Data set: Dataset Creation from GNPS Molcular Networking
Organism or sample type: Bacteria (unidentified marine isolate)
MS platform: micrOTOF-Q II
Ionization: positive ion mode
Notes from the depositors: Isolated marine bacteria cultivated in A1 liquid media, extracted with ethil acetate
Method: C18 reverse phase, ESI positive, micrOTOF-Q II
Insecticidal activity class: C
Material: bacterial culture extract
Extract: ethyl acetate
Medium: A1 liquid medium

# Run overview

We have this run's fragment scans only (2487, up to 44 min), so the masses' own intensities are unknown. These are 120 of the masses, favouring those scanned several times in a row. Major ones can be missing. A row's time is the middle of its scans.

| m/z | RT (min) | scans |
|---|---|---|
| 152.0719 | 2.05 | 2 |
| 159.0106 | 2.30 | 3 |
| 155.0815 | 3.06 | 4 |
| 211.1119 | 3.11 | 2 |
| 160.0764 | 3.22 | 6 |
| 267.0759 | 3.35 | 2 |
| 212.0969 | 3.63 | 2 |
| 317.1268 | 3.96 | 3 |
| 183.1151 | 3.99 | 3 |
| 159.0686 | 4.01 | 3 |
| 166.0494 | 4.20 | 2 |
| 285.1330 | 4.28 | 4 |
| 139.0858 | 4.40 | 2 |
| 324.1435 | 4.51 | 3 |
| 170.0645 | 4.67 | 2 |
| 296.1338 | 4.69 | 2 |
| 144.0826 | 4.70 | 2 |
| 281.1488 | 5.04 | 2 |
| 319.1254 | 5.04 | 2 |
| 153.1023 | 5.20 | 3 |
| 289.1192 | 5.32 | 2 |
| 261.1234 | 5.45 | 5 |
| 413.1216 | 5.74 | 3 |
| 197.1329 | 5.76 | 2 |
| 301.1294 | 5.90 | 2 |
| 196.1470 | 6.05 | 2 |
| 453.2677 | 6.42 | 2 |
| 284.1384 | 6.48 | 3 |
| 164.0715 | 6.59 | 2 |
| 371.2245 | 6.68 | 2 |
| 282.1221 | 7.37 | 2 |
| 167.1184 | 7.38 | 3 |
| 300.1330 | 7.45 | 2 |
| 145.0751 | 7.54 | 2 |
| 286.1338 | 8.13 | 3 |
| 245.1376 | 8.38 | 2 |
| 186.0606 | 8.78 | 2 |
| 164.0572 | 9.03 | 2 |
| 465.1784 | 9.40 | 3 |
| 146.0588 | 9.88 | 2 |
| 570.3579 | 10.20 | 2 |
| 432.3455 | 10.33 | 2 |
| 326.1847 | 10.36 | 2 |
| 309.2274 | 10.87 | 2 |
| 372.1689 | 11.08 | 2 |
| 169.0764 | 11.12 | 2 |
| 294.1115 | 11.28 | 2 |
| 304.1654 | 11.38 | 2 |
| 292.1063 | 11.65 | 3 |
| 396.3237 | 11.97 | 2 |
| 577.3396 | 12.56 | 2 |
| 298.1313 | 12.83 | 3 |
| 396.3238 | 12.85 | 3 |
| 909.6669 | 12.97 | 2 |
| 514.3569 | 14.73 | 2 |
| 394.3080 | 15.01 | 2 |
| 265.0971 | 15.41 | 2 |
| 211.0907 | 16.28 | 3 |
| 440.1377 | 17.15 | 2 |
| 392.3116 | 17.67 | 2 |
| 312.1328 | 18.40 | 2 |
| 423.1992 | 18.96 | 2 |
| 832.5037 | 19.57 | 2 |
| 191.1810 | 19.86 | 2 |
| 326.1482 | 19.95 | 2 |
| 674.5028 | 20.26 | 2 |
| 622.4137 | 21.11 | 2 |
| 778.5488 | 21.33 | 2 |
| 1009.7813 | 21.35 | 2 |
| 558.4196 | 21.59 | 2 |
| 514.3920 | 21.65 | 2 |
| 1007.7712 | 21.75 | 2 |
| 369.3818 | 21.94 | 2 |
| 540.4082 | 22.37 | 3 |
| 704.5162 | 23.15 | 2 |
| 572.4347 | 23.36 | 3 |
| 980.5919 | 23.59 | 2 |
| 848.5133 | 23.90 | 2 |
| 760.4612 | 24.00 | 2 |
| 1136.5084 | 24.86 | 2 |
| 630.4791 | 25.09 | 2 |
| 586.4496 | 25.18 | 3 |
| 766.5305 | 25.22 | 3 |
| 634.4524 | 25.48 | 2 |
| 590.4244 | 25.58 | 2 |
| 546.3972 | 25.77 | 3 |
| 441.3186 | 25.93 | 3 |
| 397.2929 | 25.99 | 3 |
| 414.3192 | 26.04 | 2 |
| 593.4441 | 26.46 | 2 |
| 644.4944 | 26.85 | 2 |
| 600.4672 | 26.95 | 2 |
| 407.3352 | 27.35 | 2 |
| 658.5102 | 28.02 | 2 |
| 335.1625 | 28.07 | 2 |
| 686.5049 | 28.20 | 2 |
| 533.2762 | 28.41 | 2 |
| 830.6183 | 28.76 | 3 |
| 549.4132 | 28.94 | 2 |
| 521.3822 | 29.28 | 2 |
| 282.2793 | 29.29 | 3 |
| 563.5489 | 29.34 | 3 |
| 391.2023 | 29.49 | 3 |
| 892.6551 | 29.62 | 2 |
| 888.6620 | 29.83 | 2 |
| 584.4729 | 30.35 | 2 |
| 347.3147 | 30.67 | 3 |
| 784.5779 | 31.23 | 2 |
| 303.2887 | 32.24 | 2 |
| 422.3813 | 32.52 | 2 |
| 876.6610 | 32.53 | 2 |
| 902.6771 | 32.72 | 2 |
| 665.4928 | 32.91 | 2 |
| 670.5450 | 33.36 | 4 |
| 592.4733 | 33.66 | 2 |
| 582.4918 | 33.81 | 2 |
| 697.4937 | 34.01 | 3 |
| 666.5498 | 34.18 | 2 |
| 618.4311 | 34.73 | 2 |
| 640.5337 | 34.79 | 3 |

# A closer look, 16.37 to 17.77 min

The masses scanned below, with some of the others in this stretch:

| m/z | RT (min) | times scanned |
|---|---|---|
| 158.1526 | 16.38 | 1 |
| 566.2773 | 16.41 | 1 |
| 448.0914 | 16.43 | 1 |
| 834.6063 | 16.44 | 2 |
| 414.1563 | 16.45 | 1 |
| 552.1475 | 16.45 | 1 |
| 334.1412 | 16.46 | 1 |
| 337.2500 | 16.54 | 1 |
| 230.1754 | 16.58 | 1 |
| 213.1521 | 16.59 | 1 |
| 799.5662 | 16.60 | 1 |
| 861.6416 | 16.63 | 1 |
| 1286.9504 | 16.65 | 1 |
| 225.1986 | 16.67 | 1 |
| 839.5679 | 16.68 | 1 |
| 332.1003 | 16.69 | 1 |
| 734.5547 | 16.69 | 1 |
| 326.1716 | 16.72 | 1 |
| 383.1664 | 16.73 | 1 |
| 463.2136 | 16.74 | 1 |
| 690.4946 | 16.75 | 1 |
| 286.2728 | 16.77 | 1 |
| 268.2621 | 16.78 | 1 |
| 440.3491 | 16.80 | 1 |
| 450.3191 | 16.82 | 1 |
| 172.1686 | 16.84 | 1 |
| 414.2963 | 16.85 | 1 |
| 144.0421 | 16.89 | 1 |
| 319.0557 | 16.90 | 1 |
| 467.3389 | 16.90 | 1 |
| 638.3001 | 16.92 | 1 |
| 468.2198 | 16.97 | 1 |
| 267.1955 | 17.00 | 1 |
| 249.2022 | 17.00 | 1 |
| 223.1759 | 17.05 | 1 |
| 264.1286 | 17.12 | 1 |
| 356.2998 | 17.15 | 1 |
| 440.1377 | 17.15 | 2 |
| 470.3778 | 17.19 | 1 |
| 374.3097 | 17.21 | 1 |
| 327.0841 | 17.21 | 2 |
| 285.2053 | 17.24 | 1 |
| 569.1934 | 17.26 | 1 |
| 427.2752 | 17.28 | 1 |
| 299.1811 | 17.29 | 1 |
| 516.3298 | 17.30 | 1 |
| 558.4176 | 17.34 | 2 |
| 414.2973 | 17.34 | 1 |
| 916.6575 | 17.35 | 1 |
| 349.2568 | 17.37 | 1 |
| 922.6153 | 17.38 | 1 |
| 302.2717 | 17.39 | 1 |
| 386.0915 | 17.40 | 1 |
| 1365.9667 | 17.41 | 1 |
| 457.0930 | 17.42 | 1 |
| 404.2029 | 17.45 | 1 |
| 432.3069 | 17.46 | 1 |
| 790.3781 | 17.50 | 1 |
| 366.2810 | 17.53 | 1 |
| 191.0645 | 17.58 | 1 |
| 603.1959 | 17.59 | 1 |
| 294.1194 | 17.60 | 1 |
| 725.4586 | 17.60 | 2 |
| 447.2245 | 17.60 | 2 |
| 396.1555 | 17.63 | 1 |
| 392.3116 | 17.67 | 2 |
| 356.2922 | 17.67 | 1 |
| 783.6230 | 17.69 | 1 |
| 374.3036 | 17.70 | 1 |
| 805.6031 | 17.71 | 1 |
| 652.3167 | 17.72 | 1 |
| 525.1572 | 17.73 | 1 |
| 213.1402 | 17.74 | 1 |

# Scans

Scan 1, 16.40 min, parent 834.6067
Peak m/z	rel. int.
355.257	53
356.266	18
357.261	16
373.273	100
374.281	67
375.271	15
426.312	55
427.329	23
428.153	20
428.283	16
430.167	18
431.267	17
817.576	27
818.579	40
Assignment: Best ion formula, uncertain: C48H84NO10+. Confidence 0.67.
Annotated peaks:
373.273 = C24H37O3+
374.281 = C27H36N+
426.312 = C31H40N+
428.153 = C19H26NO10+
428.283 = C19H42NO9+
431.267 = C33H35+
817.576 = C48H81O10+ (loss of NH3)
818.579 = C47H80NO10+ (loss of CH4)

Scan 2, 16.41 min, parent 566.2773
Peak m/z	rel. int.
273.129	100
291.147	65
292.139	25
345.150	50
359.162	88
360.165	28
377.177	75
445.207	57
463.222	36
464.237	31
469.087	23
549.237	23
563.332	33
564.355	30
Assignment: Candidate ion formulas, none certain: C32H40NO8+ 0.12.

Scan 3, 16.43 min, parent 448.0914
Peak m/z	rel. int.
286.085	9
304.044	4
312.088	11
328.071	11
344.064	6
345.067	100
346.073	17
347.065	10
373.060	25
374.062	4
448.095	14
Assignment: Candidate ion formulas, none certain: C17H22NO11S+ 0.12. Mass differences fit C2H5NO2 to 373.060.

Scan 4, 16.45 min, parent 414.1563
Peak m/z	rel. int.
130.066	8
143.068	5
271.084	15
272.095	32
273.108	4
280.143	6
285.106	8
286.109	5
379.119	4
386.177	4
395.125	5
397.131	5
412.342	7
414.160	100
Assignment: Candidate ion formulas, none certain: C22H25ClN3O3+ 0.11. Mass differences fit NH3 to 397.131, H2O + NH3 to 379.119.

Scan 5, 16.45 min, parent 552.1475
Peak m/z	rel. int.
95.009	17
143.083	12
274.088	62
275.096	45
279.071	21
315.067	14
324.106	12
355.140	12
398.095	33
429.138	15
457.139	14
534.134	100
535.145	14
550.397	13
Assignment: Candidate ion formulas, none certain: C26H27NNaO11+ 0.70. Top candidate: [M+Na]+ of C26H27NO11. If C26H27NNaO11+: fragments: 534.134 C26H25NNaO10+, 279.071 C10H15O9+, 275.096 C8H19O10+, 95.009 C3H4NaO2+. Mass differences fit H2O to 534.134.

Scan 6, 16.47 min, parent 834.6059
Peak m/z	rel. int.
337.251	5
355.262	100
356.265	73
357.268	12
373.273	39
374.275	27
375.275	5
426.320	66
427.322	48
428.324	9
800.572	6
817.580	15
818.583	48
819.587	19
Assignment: Ion formula C48H84NO10+; adduct and structure open. Confidence 0.97. Class: Steroids and steroid derivatives.
Annotated peaks:
337.251 = C24H33O+
355.262 = C24H35O2+
373.273 = C24H37O3+
426.320 = C24H44NO5+
817.580 = C48H81O10+ (loss of NH3)
818.583 = C47H80NO10+ (loss of CH4)

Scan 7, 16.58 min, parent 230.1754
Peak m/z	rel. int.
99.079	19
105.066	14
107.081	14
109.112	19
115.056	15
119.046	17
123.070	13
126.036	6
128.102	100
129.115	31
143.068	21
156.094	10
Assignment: Best ion formula, uncertain: C12H24NO3+. Some main peaks are unassigned, so the spectrum may be mixed.

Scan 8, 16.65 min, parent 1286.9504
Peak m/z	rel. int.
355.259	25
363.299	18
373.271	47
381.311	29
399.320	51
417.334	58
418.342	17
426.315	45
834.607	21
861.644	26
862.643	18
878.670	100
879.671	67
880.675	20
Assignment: Best ion formula, uncertain: C75H133NO13P+. Confidence 0.58.
Annotated peaks:
373.271 = C24H37O3+
417.334 = C27H45O3+

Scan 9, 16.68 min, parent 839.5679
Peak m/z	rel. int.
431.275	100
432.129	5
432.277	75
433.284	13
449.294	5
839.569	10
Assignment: Ion formula C48H80NaO10+; adduct and structure open. Confidence 1.00. Class: Steroids and steroid derivatives.

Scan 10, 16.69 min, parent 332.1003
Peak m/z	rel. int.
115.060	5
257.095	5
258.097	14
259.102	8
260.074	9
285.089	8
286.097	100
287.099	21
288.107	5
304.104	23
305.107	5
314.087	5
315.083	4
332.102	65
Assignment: Mass differences fit CO to 304.104, C2H2O3 to 258.097.

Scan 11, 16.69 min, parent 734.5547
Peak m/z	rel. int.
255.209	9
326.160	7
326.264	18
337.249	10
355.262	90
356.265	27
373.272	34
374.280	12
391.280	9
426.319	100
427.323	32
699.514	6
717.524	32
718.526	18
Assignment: Candidate ion formulas, none certain: C38H76N3O10+ 0.21. Mass differences fit NH3 to 717.524.

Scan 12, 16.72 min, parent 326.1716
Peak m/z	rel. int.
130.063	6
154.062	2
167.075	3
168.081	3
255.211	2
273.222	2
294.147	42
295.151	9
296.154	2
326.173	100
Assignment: [M+H]+ of C20H23NO3; a weak lead is COC1CCC(C(=O)c2ccc3nc4c(cc3c2)CCCO4)CC1 or something close to it. Confidence 0.54.
Structure candidates for C20H23NO3 [M+H]+, most likely first:
COC1CCC(C(=O)c2ccc3nc4c(cc3c2)CCCO4)CC1 (0.36)
other (0.64)
Annotated peaks:
130.063 = C9H8N+
168.081 = C12H10N+
294.147 = C19H20NO2+ (loss of CH4O)
326.173 = precursor

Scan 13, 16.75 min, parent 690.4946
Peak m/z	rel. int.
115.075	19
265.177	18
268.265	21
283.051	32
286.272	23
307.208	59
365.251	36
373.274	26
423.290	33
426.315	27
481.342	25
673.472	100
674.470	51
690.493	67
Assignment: Candidate ion formulas, none certain: C37H74NO6P2+ 0.08.

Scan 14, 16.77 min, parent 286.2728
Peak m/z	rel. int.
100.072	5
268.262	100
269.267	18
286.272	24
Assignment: Ion C17H36NO2+, likely [M+H]+ of C17H35NO2; structure open. Confidence 0.91.
Annotated peaks:
268.262 = C17H34NO+ (loss of H2O)
286.272 = precursor

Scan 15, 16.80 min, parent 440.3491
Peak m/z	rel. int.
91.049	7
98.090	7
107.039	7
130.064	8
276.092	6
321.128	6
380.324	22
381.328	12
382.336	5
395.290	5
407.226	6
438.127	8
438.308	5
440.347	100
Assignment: Mass differences fit C2H7N to 395.290, C2H4O2 to 380.324.

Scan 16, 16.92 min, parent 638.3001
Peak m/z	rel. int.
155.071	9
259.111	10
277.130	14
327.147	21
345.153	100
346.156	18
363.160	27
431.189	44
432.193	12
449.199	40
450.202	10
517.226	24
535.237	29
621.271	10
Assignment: Ion formula C28H48NO15+; adduct and structure open. Confidence 0.99. Class: Carboxylic acids and derivatives.
Annotated peaks:
155.071 = C8H11O3+
259.111 = C19H15O+
345.153 = C16H25O8+
363.160 = C16H27O9+
431.189 = C20H31O10+
449.199 = C20H33O11+
517.226 = C24H37O12+
535.237 = C24H39O13+
621.271 = C28H45O15+ (loss of NH3)

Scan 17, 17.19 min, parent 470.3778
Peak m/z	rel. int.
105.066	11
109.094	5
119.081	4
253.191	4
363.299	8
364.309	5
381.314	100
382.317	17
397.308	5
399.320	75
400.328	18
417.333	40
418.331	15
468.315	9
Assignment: Ion C27H52NO5+, likely [M+NH4]+ of C27H48O5; structure open. Confidence 0.91. Class: Steroids and steroid derivatives.
Structure candidates for C27H48O5 [M+NH4]+, most likely first:
5b-Cholestane-3a,7a,12a,23R,25-pentol, CC(CC(O)CC(C)(C)O)C1CCC2C3C(O)CC4CC(O)CCC4(C)C3CC(O)C12C (0.12)
5beta-Bufol, CC(CCCC(C)(O)CO)C1CCC2C3C(O)CC4CC(O)CCC4(C)C3CC(O)C12C (0.11)
5b-Cholestane-3a,7a,12a,24,25-pentol, CC(CCC(O)C(C)(C)O)C1CCC2C3C(O)CC4CC(O)CCC4(C)C3CC(O)C12C (0.06)
other (0.71)
Annotated peaks:
253.191 = C19H25+
381.314 = C27H41O+
399.320 = C27H43O2+
417.333 = C27H45O3+ (loss of 2 H2O + NH3)
418.331 = C26H44NO3+

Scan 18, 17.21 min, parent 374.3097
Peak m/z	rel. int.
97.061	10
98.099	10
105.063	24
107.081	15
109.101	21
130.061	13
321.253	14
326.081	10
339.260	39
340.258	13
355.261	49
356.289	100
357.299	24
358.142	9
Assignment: No annotation.

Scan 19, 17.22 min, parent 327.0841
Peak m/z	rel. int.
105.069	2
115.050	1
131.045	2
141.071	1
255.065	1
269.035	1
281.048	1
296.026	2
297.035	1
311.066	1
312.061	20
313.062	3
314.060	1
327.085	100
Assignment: Ion C18H15O6+, likely [M+H]+ of C18H14O6; structure open. This scan alone may not settle the call. Confidence 0.87.
Annotated peaks:
105.069 = C8H9+
141.071 = C11H9+
255.065 = C15H11O4+ (loss of C3H4O2)
297.035 = C16H9O6+ (loss of C2H6)
327.085 = precursor

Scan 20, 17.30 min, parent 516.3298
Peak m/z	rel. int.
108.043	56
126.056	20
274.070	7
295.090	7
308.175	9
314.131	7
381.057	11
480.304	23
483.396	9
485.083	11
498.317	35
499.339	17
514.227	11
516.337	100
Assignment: Candidate ion formulas, none certain: C25H46N3O8+ 0.15. Mass differences fit H2O to 498.317, 2 H2O to 480.304.

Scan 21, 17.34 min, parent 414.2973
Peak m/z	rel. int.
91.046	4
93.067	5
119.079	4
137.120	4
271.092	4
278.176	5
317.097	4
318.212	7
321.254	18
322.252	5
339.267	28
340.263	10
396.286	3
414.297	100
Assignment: Mass differences fit H2O to 396.286.

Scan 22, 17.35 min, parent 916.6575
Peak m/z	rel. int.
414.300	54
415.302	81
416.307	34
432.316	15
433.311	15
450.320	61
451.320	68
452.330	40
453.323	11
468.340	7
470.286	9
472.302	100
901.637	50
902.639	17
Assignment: Best ion formula, uncertain: C52H90N3O10+. This ion alone may not settle the call. Confidence 0.80.
Annotated peaks:
414.300 = C26H40NO3+

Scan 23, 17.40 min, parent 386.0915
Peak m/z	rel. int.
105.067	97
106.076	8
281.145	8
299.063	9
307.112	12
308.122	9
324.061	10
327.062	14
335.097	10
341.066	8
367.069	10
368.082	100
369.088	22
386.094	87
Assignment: Mass differences fit H2O to 368.082.

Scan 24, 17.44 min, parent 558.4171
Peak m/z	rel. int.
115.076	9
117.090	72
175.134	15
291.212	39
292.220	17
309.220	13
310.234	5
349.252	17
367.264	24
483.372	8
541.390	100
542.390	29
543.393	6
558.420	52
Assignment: Candidate ion formulas, none certain: C34H56NO5+ 0.71. Top candidate: [M+NH4]+ of C34H52O5. If C34H56NO5+: assigned product ions: 541.390 C34H53O5+, 367.264 C25H35O2+, 310.234 C18H32NO3+, 309.220 C22H29O+, 117.090 C6H13O2+, 115.076 C6H11O2+. Mass differences fit NH3 to 541.390.

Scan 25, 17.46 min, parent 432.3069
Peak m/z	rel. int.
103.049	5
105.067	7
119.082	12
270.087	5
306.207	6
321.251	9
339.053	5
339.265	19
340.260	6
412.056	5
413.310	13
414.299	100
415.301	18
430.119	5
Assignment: Best ion formula, uncertain: C26H42NO4+. Confidence 0.81.
Annotated peaks:
306.207 = C18H28NO3+
339.265 = C24H35O+ (loss of C2H7NO3)
340.260 = C23H34NO+ (loss of C3H8O3)
414.299 = C26H40NO3+ (loss of H2O)

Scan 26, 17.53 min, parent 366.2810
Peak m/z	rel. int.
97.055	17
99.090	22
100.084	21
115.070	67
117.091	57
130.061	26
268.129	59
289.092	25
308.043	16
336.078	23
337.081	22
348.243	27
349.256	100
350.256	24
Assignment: Mass differences fit NH3 to 349.256. Small ions: 99.090 C5H11N2+.

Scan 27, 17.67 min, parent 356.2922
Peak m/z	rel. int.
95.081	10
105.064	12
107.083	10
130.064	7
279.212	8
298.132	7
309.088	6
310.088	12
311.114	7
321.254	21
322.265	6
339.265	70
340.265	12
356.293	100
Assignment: Best ion formula, uncertain: C24H38NO+. This ion alone may not settle the call. Confidence 0.55.
Annotated peaks:
130.064 = C9H8N+
279.212 = C21H27+
321.254 = C24H33+ (loss of H2O + NH3)
339.265 = C24H35O+ (loss of NH3)
340.265 = C23H34NO+ (loss of CH4)
356.293 = precursor

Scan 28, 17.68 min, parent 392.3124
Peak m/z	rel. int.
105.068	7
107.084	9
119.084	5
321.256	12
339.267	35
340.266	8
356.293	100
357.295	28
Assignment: Ion C24H42NO3+, likely [M+H]+ of C24H41NO3; structure open. Confidence 0.98. Class: Steroids and steroid derivatives.
Structure candidates for C24H41NO3 [M+H]+, most likely first:
CC(CCC(N)=O)C1CCC2C3CCC4CC(O)CCC4(C)C3CC(O)C12C (0.24)
CC(CCC(N)=O)C1CCC2C3C(O)CC4CC(O)CCC4(C)C3CCC12C (0.11)
CC(CCC(N)=O)C1CCC2C3CC(O)C4CC(O)CCC4(C)C3CCC12C (in silico) (0.04)
other (0.61)
Annotated peaks:
105.068 = C8H9+
107.084 = C8H11+
119.084 = C9H11+
321.256 = C24H33+
339.267 = C24H35O+ (loss of 2 H2O + NH3)
356.293 = C24H38NO+ (loss of 2 H2O)

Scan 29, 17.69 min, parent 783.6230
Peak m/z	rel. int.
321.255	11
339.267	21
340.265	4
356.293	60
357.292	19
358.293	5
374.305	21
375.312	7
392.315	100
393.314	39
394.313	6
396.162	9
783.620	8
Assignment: Best ion formula, uncertain: C48H83N2O6+. Confidence 0.64.
Annotated peaks:
339.267 = C24H35O+
340.265 = C23H34NO+
356.293 = C24H38NO+
357.292 = C23H37N2O+
374.305 = C24H40NO2+
392.315 = C24H42NO3+
393.314 = C28H41O+
783.620 = precursor

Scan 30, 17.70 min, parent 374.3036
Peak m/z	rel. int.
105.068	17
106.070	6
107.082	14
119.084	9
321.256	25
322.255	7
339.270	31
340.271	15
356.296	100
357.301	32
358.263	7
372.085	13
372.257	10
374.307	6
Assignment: Elutes with scan 28, and together they fit one molecule, C24H41NO3, as [M+H]+ there and [M+H-H2O]+ here. So this ion is probably C24H40NO2+.
Structure candidates, most likely first:
CC(CCC(N)=O)C1CCC2C3CC=C4CC(O)CCC4(C)C3CCC12C as [M+H]+ (0.47)
CC(CCC(N)=O)C1CCC2C3CCC4CC(O)CCC4(C)C3CC(O)C12C as [M+H-H2O]+ (0.12)
other (0.41)
Annotated peaks:
105.068 = C8H9+
119.084 = C9H11+
321.256 = C24H33+ (loss of 2 H2O + NH3)
322.255 = C23H32N+
339.270 = C24H35O+ (loss of H2O + NH3)
356.296 = C24H38NO+ (loss of H2O)
374.307 = precursor

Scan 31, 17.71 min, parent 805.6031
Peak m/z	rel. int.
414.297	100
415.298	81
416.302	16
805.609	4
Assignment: Comes out with scan 28, and the two masses fit one molecule, C24H41NO3, as [M+H]+ there and [2M+Na]+ here. The ion is then C48H82N2NaO6+.

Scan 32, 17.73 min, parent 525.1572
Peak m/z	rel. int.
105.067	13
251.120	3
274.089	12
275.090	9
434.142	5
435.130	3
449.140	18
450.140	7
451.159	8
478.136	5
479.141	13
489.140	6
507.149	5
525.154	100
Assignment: Candidate ion formulas, none certain: C30H26N2O5P+ 0.29. Mass differences fit C2H2O3 to 451.159.

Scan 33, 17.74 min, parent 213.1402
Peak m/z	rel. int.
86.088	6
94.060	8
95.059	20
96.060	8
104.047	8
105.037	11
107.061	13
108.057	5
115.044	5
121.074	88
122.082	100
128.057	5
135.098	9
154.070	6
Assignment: Candidate ion formulas, none certain: C14H17N2+ 0.65. Top candidate: [M+H]+ of C14H16N2. If C14H17N2+: peaks explained: 121.074 C7H9N2+, 107.061 C6H7N2+, 95.059 C5H7N2+.

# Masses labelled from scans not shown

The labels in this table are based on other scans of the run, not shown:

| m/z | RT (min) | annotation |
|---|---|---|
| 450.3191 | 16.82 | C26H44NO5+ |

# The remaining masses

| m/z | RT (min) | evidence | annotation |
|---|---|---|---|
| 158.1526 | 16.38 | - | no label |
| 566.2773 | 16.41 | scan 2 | no label |
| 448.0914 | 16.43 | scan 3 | no label |
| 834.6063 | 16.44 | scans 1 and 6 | tentatively C48H84NO10+ |
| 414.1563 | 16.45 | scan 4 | no label |
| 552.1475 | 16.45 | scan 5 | no label |
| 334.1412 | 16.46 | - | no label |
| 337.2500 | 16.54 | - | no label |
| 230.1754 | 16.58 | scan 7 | tentatively C12H24NO3+ (the spectrum may be mixed) |
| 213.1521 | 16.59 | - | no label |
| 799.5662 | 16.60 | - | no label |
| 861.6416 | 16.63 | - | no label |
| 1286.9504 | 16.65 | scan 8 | tentatively C75H133NO13P+ |
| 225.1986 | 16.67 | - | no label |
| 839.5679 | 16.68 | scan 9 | C48H80NaO10+ |
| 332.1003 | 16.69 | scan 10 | no label |
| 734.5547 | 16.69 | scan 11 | no label |
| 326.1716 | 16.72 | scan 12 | tentatively COC1CCC(C(=O)c2ccc3nc4c(cc3c2)CCCO4)CC1 or an isomer, C20H23NO3 [M+H]+ |
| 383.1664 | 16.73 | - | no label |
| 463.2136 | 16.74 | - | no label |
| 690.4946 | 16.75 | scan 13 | no label |
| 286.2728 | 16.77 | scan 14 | probably C17H35NO2 [M+H]+ |
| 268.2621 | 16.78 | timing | probably [M+H-H2O]+ of the molecule that gives 286.2728 (C17H35NO2) |
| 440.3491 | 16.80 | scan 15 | no label |
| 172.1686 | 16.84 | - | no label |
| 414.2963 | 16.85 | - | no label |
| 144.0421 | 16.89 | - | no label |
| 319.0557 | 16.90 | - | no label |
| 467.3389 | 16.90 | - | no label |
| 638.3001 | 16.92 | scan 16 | C28H48NO15+ |
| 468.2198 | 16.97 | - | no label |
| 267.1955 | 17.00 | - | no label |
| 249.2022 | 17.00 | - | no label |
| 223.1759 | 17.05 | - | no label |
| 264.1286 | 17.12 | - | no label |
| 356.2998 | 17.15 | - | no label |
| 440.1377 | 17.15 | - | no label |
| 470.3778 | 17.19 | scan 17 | probably C27H48O5 [M+NH4]+ |
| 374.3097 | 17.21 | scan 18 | no label |
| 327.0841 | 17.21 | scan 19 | probably C18H14O6 [M+H]+ |
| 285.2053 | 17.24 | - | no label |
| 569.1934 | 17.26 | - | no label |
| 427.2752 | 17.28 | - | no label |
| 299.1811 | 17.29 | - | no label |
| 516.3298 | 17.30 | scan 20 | no label |
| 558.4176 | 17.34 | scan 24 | no label |
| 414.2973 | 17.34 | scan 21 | no label |
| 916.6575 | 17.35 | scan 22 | tentatively C52H90N3O10+ |
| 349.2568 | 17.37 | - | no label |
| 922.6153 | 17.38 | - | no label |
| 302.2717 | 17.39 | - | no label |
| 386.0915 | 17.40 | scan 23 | no label |
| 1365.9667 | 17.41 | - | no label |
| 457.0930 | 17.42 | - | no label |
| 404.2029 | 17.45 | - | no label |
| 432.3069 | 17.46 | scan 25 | tentatively C26H42NO4+ |
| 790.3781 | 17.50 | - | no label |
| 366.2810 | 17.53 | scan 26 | no label |
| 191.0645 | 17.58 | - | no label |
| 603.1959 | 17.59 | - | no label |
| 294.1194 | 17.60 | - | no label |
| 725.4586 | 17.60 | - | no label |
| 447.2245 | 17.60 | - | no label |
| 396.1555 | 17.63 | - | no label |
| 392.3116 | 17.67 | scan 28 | probably C24H41NO3 [M+H]+ |
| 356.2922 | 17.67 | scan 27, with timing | probably [M+H-2H2O]+ of the molecule that gives 392.3116 (C24H41NO3) |
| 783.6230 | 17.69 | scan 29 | tentatively C48H83N2O6+ |
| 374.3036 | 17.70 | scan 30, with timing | probably [M+H-H2O]+ of the molecule that gives 392.3116 (C24H41NO3) |
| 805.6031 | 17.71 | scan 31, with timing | probably [2M+Na]+ of the molecule that gives 392.3116 (C24H41NO3) |
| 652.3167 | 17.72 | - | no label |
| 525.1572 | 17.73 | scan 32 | no label |
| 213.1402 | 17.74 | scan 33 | no label |

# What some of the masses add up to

- At 16.77 min, 2 masses probably come from one molecule, C17H35NO2: 286.2728 [M+H]+ and 268.2621 [M+H-H2O]+.
- At 17.67 min, 4 masses probably come from one molecule, C24H41NO3: 392.3116 [M+H]+, 374.3036 [M+H-H2O]+, 356.2922 [M+H-2H2O]+ and 805.6031 [2M+Na]+.